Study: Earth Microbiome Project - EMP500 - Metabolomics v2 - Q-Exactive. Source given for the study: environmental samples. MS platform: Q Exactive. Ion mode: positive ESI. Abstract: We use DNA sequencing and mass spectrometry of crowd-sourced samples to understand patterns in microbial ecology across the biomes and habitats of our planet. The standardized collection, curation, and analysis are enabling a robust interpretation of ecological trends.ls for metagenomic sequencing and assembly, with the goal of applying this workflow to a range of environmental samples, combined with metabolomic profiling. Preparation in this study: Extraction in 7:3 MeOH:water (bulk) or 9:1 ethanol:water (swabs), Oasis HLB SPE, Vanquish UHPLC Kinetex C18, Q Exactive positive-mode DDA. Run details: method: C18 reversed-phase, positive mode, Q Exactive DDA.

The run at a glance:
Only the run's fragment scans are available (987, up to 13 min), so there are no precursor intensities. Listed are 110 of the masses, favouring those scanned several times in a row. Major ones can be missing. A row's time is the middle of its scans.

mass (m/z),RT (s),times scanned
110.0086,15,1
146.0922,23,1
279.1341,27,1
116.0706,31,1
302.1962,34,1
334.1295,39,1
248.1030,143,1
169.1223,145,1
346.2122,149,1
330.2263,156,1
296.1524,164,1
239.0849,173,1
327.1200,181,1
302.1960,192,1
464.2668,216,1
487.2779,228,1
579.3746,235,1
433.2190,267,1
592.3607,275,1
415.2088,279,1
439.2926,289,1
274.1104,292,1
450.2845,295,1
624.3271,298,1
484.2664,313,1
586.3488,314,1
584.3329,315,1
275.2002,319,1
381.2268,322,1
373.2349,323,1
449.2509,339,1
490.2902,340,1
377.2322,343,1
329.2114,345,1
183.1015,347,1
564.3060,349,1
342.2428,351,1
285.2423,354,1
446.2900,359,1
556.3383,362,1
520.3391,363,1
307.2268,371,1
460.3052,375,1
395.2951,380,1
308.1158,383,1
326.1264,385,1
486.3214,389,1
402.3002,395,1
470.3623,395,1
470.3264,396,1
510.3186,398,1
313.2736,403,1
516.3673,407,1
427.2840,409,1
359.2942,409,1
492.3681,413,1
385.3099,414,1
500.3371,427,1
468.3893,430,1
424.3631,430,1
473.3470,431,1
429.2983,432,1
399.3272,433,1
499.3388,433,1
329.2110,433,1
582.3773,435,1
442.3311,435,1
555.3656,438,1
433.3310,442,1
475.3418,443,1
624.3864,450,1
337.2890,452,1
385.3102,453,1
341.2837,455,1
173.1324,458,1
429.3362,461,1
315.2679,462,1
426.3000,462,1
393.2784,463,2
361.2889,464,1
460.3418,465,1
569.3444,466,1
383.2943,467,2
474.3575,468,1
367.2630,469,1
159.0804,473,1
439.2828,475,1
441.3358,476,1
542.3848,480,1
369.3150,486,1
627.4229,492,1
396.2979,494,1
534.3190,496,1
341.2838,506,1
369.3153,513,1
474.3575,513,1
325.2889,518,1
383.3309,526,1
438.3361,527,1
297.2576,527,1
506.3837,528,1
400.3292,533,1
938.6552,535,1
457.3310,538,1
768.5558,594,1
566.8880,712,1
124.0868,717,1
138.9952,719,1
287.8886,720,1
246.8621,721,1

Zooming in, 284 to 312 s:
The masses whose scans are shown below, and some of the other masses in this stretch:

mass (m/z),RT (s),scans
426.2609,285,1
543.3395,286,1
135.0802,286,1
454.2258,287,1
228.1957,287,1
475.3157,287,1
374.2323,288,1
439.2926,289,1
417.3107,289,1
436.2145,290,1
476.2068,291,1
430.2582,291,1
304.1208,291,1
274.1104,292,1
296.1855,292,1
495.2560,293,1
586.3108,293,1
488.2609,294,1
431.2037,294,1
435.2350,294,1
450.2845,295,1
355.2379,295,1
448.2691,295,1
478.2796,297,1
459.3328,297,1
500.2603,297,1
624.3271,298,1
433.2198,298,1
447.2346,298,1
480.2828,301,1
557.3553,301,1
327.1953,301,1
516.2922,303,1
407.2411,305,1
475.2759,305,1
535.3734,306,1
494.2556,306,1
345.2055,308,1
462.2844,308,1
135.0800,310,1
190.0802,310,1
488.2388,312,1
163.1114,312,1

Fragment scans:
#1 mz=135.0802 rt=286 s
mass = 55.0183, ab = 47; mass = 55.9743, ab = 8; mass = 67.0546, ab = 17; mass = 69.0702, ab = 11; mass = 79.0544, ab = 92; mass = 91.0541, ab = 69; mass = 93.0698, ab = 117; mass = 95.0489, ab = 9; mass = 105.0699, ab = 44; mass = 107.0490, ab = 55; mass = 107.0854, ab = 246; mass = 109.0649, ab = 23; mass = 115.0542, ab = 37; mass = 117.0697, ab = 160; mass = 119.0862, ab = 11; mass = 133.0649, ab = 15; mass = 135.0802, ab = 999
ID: Ion formula C9H11O+; adduct and structure open.
Peak formulas, by exact mass:
  55.0183 C3H3O+ (C6H8 lost)
  67.0546 C5H7+ (C4H4O lost)
  69.0702 C5H9+ (C4H2O lost)
  79.0544 C6H7+ (C3H4O lost)
  91.0541 C7H7+ (C2H4O lost)
  93.0698 C7H9+ (C2H2O lost)
  105.0699 C8H9+ (CH2O lost)
  107.0490 C7H7O+ (C2H4 lost)
  107.0854 C8H11+ (CO lost)
  109.0649 C7H9O+ (C2H2 lost)
  117.0697 C9H9+ (H2O lost)
  135.0802 precursor

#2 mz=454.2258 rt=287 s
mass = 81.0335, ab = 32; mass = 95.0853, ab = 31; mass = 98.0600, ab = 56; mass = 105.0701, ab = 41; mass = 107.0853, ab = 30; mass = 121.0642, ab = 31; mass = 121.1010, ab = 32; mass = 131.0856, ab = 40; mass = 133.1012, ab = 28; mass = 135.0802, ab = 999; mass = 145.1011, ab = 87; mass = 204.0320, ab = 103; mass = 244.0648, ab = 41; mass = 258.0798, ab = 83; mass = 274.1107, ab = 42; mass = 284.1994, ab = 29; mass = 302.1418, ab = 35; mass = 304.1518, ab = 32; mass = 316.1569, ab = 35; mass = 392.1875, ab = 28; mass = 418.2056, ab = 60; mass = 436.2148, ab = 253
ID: Tentative composition C23H36NO6S+.
Peak formulas, by exact mass:
  98.0600 C5H8NO+
  105.0701 C8H9+
  131.0856 C10H11+
  135.0802 C9H11O+
  145.1011 C11H13+
  204.0320 C7H10NO4S+
  258.0798 C11H16NO4S+
  274.1107 C12H20NO4S+
  418.2056 C23H32NO4S+ (2 H2O lost)
  436.2148 C23H34NO5S+ (H2O lost)

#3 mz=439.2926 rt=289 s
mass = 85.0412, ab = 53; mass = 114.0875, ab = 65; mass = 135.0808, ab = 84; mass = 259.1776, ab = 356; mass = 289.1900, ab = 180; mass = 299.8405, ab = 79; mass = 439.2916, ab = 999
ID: Tentative composition C25H40N2NaO3+.
Peak formulas, by exact mass:
  135.0808 C9H11O+
  259.1776 C14H24N2NaO+
  289.1900 C17H25N2O2+
  439.2916 precursor

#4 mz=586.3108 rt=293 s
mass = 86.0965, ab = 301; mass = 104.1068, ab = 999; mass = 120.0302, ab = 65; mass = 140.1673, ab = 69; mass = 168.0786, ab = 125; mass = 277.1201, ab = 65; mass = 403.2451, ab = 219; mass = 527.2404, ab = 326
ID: Likely formula C27H50NO9P ([M+Na]+, ion C27H50NNaO9P+).
Peak formulas, by exact mass:
  86.0965 C5H12N+
  104.1068 C5H14NO+

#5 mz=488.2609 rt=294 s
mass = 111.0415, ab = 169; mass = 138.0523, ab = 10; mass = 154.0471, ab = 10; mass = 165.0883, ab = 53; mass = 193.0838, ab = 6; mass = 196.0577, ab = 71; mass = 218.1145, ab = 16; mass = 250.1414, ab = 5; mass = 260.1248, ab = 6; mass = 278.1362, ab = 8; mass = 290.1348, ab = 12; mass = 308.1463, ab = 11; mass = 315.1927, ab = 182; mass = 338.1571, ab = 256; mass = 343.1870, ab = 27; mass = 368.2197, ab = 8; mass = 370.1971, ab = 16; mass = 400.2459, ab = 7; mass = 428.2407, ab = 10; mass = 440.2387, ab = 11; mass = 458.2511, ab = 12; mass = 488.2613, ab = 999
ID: Likely formula C25H39NO7 ([M+Na]+, ion C25H39NNaO7+).
Peak formulas, by exact mass:
  111.0415 C4H8NaO2+
  138.0523 C5H9NNaO2+
  165.0883 C8H14NaO2+
  196.0577 C7H11NNaO4+
  218.1145 C11H17NNaO2+
  308.1463 C14H23NNaO5+
  315.1927 C18H28NaO3+
  338.1571 C15H25NNaO6+
  343.1870 C19H28NaO4+
  458.2511 C24H37NNaO6+ (CH2O lost)
  488.2613 precursor

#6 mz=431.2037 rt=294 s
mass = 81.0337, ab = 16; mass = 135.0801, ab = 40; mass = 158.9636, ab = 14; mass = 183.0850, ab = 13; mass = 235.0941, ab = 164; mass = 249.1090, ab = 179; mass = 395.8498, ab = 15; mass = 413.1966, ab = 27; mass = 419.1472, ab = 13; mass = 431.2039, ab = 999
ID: Likely formula C22H32O7 ([M+Na]+, ion C22H32NaO7+).
Peak formulas, by exact mass:
  81.0337 C5H5O+
  135.0801 C9H11O+
  235.0941 C11H16NaO4+
  249.1090 C12H18NaO4+
  431.2039 precursor

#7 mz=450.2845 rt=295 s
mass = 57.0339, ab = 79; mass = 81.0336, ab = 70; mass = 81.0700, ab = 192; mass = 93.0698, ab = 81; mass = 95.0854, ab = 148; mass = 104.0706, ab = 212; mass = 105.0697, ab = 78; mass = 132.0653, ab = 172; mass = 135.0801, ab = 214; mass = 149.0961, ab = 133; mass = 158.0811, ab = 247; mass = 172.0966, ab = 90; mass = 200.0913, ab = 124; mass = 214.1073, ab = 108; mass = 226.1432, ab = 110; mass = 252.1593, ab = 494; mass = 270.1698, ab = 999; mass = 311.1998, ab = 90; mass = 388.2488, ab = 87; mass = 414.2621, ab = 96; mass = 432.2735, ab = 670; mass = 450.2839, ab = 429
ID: Ion formula C25H40NO6+; adduct and structure open.
Peak formulas, by exact mass:
  57.0339 C3H5O+
  81.0336 C5H5O+
  81.0700 C6H9+
  93.0698 C7H9+
  95.0854 C7H11+
  104.0706 C4H10NO2+
  105.0697 C8H9+
  132.0653 C5H10NO3+
  135.0801 C9H11O+
  149.0961 C10H13O+
  158.0811 C7H12NO3+
  172.0966 C8H14NO3+
  200.0913 C9H14NO4+
  214.1073 C10H16NO4+
  226.1432 C12H20NO3+
  252.1593 C14H22NO3+
  270.1698 C14H24NO4+
  388.2488 C23H34NO4+ (C2H6O2 lost)
  432.2735 C25H38NO5+ (H2O lost)
  450.2839 precursor

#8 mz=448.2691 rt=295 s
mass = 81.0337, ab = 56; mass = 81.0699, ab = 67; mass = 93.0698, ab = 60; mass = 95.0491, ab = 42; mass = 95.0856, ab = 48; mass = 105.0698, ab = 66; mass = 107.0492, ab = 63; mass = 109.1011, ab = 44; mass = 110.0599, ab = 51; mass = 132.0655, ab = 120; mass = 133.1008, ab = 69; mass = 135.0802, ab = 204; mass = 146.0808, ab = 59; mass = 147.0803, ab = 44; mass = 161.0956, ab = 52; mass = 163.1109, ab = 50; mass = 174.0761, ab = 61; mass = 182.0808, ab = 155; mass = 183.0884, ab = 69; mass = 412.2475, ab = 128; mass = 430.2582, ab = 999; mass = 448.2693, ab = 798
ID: Ion formula C25H38NO6+; adduct and structure open.
Peak formulas, by exact mass:
  81.0337 C5H5O+
  81.0699 C6H9+
  93.0698 C7H9+
  95.0491 C6H7O+
  95.0856 C7H11+
  105.0698 C8H9+
  107.0492 C7H7O+
  109.1011 C8H13+
  110.0599 C6H8NO+
  132.0655 C5H10NO3+
  135.0802 C9H11O+
  146.0808 C6H12NO3+
  147.0803 C10H11O+
  161.0956 C11H13O+
  163.1109 C11H15O+
  174.0761 C7H12NO4+
  182.0808 C9H12NO3+
  412.2475 C25H34NO4+ (2 H2O lost)
  430.2582 C25H36NO5+ (H2O lost)
  448.2693 precursor

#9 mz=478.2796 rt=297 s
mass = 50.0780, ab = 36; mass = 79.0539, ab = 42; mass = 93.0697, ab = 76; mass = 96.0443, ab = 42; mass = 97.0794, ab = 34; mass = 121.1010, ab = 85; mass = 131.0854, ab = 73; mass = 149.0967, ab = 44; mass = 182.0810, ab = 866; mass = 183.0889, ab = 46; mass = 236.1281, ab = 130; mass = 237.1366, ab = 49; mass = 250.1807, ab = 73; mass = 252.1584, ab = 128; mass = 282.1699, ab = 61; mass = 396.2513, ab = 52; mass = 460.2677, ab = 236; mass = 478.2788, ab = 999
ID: Likely formula C26H39NO7 ([M+H]+, ion C26H40NO7+).
Peak formulas, by exact mass:
  79.0539 C6H7+
  93.0697 C7H9+
  96.0443 C5H6NO+
  131.0854 C10H11+
  149.0967 C10H13O+
  182.0810 C9H12NO3+
  236.1281 C13H18NO3+
  250.1807 C15H24NO2+
  252.1584 C14H22NO3+
  282.1699 C15H24NO4+
  478.2788 precursor

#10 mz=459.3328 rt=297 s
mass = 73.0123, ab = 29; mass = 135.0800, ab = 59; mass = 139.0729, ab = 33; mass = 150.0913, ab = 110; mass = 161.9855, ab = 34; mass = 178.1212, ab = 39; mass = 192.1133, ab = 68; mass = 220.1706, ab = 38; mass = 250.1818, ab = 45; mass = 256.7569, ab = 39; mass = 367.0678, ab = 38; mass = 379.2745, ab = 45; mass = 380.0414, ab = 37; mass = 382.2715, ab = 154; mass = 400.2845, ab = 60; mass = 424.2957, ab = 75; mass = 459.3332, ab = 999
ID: Neutral losses: H2O + NH3 to 424.2957. By mass alone: 150.0913 C9H12NO+, 135.0800 C9H11O+. Ranked ion formulas (unconfirmed): C26H43N4O3+ 0.17. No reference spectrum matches.

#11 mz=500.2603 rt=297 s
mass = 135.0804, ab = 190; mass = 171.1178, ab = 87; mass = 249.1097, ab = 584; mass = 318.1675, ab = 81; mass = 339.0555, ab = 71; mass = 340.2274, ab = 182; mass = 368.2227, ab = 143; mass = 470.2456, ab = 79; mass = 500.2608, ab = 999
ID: Appears at about the same time as scan 9, and together they fit one molecule, C26H39NO7, as [M+H]+ there and [M+Na]+ here. The ion is then C26H39NNaO7+.
Peak formulas, by exact mass:
  135.0804 C9H11O+
  171.1178 C13H15+
  249.1097 C12H18NaO4+
  318.1675 C16H25NNaO4+
  340.2274 C22H30NO2+
  368.2227 C23H30NO3+
  500.2608 precursor

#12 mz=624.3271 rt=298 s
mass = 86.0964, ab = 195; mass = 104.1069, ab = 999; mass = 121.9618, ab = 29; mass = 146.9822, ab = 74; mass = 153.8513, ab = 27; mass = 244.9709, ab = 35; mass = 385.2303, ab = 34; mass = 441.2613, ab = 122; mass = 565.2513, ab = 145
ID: Likely the lipid PC 22:4;O (C30H52NO9P, [M+Na]+).
Peak formulas, by exact mass:
  86.0964 C5H12N+
  104.1069 C5H14NO+
  146.9822 C2H5NaO4P+

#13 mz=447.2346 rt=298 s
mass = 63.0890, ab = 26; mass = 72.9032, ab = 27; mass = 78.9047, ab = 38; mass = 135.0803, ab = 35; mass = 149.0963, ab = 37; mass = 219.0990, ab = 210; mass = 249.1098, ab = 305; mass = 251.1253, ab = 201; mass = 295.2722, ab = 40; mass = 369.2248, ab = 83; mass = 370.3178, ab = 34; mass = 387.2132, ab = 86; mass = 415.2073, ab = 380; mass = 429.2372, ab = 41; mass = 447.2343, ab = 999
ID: Neutral losses: CH4O to 415.2073, C2H4O2 to 387.2132. By mass alone: 149.0963 C10H13O+, 135.0803 C9H11O+. Formula: undetermined. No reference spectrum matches.

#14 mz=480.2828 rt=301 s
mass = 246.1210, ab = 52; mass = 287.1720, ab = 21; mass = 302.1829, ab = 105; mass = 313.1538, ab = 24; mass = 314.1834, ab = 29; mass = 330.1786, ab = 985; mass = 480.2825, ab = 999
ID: Likely formula C26H39N3O4 ([M+Na]+, ion C26H39N3NaO4+).
Peak formulas, by exact mass:
  246.1210 C11H17N3NaO2+
  302.1829 C15H25N3NaO2+
  330.1786 C16H25N3NaO3+
  480.2825 precursor

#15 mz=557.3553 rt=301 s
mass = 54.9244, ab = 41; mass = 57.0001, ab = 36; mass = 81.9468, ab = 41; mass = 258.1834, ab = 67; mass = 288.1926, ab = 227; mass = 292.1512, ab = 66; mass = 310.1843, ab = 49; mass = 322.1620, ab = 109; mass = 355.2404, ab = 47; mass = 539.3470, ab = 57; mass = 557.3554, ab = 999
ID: Likely formula C30H50N2O6 ([M+Na]+, ion C30H50N2NaO6+). This ion alone may not settle the call.
Peak formulas, by exact mass:
  258.1834 C15H25NNaO+
  288.1926 C16H27NNaO2+
  292.1512 C14H23NNaO4+
  322.1620 C15H25NNaO5+
  539.3470 C30H48N2NaO5+ (H2O lost)
  557.3554 precursor

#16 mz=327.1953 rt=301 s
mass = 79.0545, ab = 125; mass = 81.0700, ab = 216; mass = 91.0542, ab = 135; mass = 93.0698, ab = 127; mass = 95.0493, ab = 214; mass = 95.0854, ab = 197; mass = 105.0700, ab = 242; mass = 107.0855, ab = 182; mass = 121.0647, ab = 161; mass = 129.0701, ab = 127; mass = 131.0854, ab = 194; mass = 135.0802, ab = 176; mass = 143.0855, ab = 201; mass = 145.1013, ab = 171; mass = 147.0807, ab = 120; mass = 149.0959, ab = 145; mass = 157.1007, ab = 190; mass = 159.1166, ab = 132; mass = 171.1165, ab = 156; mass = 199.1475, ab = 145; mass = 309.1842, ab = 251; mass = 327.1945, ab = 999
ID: Ion formula C21H27O3+; adduct and structure open.
Peak formulas, by exact mass:
  79.0545 C6H7+
  81.0700 C6H9+
  91.0542 C7H7+
  93.0698 C7H9+
  95.0493 C6H7O+
  95.0854 C7H11+
  105.0700 C8H9+
  107.0855 C8H11+
  121.0647 C8H9O+
  129.0701 C10H9+
  131.0854 C10H11+
  135.0802 C9H11O+
  143.0855 C11H11+
  145.1013 C11H13+
  147.0807 C10H11O+
  149.0959 C10H13O+
  157.1007 C12H13+
  159.1166 C12H15+
  171.1165 C13H15+
  199.1475 C15H19+
  309.1842 C21H25O2+ (H2O lost)
  327.1945 precursor

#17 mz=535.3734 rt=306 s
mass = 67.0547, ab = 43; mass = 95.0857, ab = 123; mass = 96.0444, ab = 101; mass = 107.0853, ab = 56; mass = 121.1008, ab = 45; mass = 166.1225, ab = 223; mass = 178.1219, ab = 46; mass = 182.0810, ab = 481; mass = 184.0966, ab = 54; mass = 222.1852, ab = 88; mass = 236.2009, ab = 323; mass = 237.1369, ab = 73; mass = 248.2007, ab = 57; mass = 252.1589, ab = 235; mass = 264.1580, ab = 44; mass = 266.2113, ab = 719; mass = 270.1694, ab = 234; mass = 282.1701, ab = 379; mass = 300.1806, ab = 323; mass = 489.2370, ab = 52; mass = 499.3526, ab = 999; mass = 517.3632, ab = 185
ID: Comes out with scan 15, and the two masses fit one molecule, C30H50N2O6, as [M+Na]+ there and [M+H]+ here. That would make the ion C30H51N2O6+.
Peak formulas, by exact mass:
  67.0547 C5H7+
  95.0857 C7H11+
  96.0444 C5H6NO+
  107.0853 C8H11+
  166.1225 C10H16NO+
  178.1219 C11H16NO+
  182.0810 C9H12NO3+
  184.0966 C9H14NO3+
  222.1852 C14H24NO+
  236.2009 C15H26NO+
  248.2007 C16H26NO+
  252.1589 C14H22NO3+
  266.2113 C16H28NO2+
  270.1694 C14H24NO4+
  282.1701 C15H24NO4+
  300.1806 C15H26NO5+
  499.3526 C30H47N2O4+ (2 H2O lost)
  517.3632 C30H49N2O5+ (H2O lost)

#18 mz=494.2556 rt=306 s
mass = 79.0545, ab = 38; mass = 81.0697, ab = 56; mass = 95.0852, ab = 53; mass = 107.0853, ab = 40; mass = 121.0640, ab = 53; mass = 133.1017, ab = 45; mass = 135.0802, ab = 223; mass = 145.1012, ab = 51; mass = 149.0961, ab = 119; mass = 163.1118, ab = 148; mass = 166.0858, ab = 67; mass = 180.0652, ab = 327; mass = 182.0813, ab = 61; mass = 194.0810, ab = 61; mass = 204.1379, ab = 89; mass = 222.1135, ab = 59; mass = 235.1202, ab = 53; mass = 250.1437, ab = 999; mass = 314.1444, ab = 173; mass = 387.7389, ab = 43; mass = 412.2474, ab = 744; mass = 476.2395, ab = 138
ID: By mass alone: 163.1118 C11H15O+, 149.0961 C10H13O+, 145.1012 C11H13+, 135.0802 C9H11O+, 95.0852 C7H11+, 81.0697 C6H9+. Formula: undetermined. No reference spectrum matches.

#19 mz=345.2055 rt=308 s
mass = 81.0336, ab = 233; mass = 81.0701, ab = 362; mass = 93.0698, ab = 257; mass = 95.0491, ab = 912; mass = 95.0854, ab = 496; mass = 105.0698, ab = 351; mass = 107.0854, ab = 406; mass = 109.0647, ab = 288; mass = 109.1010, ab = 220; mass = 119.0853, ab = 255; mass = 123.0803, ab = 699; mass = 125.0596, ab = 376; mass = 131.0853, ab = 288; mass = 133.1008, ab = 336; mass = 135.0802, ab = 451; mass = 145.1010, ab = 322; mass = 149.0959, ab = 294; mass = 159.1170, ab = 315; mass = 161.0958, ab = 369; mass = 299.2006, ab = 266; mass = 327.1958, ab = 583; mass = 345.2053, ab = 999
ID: Ion formula C21H29O4+; adduct and structure open.
Peak formulas, by exact mass:
  81.0336 C5H5O+
  81.0701 C6H9+
  93.0698 C7H9+
  95.0491 C6H7O+
  95.0854 C7H11+
  105.0698 C8H9+
  107.0854 C8H11+
  109.0647 C7H9O+
  109.1010 C8H13+
  119.0853 C9H11+
  123.0803 C8H11O+
  125.0596 C7H9O2+
  131.0853 C10H11+
  135.0802 C9H11O+
  145.1010 C11H13+
  149.0959 C10H13O+
  159.1170 C12H15+
  161.0958 C11H13O+
  299.2006 C20H27O2+ (CH2O2 lost)
  327.1958 C21H27O3+ (H2O lost)
  345.2053 precursor

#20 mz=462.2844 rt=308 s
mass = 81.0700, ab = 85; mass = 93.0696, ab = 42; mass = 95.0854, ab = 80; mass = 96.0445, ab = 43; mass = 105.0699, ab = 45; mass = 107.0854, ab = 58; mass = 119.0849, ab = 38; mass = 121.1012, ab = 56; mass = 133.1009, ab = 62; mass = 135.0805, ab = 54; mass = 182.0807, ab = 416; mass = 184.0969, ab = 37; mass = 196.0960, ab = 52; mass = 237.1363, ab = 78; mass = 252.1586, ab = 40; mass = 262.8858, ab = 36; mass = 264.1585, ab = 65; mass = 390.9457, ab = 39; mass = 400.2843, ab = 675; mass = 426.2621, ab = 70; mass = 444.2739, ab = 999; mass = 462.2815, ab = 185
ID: Ion formula C26H40NO6+; adduct and structure open.
Peak formulas, by exact mass:
  81.0700 C6H9+
  93.0696 C7H9+
  95.0854 C7H11+
  96.0445 C5H6NO+
  105.0699 C8H9+
  107.0854 C8H11+
  135.0805 C9H11O+
  182.0807 C9H12NO3+
  196.0960 C10H14NO3+
  252.1586 C14H22NO3+
  264.1585 C15H22NO3+
  400.2843 C25H38NO3+ (CH2O3 lost)
  444.2739 C26H38NO5+ (H2O lost)
  462.2815 precursor

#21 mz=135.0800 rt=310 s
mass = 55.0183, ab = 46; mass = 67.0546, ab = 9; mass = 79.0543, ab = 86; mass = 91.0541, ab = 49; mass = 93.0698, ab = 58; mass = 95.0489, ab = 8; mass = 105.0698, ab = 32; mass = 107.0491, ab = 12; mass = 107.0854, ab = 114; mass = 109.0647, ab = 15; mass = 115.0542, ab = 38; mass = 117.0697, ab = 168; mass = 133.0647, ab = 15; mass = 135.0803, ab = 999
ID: Ion formula C9H11O+; adduct and structure open. Possibly formed in the source.
Peak formulas, by exact mass:
  55.0183 C3H3O+ (C6H8 lost)
  67.0546 C5H7+ (C4H4O lost)
  79.0543 C6H7+ (C3H4O lost)
  91.0541 C7H7+ (C2H4O lost)
  93.0698 C7H9+ (C2H2O lost)
  95.0489 C6H7O+ (C3H4 lost)
  105.0698 C8H9+ (CH2O lost)
  107.0491 C7H7O+ (C2H4 lost)
  107.0854 C8H11+ (CO lost)
  109.0647 C7H9O+ (C2H2 lost)
  117.0697 C9H9+ (H2O lost)
  135.0803 precursor

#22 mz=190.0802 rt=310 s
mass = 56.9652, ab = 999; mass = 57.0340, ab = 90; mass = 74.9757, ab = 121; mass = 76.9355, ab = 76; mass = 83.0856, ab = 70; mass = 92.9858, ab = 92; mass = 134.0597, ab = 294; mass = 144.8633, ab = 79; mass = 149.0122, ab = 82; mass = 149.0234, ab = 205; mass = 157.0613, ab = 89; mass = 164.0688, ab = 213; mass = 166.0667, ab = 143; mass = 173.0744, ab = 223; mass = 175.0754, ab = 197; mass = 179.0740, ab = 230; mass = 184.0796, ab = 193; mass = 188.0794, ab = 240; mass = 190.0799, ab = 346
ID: Formula: undetermined. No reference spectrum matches.

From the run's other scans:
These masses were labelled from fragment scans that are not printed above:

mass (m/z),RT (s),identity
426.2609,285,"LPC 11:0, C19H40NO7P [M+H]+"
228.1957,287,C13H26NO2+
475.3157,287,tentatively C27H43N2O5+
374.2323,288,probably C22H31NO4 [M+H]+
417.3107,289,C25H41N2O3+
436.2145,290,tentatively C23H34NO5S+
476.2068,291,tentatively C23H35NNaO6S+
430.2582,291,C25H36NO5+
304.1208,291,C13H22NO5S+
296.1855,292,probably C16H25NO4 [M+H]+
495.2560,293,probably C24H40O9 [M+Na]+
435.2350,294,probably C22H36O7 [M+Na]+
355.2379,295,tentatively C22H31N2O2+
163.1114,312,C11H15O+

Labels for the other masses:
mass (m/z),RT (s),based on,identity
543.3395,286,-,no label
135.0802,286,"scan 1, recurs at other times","C9H11O+ (perhaps background, or a peak's tail)"
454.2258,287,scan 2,tentatively C23H36NO6S+
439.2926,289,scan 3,tentatively C25H40N2NaO3+
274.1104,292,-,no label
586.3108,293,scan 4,probably C27H50NO9P [M+Na]+
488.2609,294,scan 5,probably C25H39NO7 [M+Na]+
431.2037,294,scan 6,probably C22H32O7 [M+Na]+
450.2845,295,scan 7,C25H40NO6+
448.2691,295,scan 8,C25H38NO6+
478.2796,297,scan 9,probably C26H39NO7 [M+H]+
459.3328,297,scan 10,no label
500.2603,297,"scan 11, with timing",probably [M+Na]+ of the molecule that gives 478.2796 (C26H39NO7)
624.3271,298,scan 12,"likely PC 22:4;O, C30H52NO9P [M+Na]+"
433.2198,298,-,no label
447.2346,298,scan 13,no label
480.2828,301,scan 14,probably C26H39N3O4 [M+Na]+
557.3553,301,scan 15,probably C30H50N2O6 [M+Na]+
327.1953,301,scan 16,C21H27O3+
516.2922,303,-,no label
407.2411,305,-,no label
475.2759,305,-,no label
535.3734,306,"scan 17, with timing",probably [M+H]+ of the molecule that gives 557.3553 (C30H50N2O6)
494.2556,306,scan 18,no label
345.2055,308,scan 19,C21H29O4+
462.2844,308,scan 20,C26H40NO6+
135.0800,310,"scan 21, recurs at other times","C9H11O+ (perhaps background, or a peak's tail)"
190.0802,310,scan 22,no label
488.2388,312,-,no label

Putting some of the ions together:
- At 297 s, 2 masses probably come from one molecule, C26H39NO7: 478.2796 [M+H]+ and 500.2603 [M+Na]+.
- At 301 s, 2 masses probably come from one molecule, C30H50N2O6: 557.3553 [M+Na]+ and 535.3734 [M+H]+.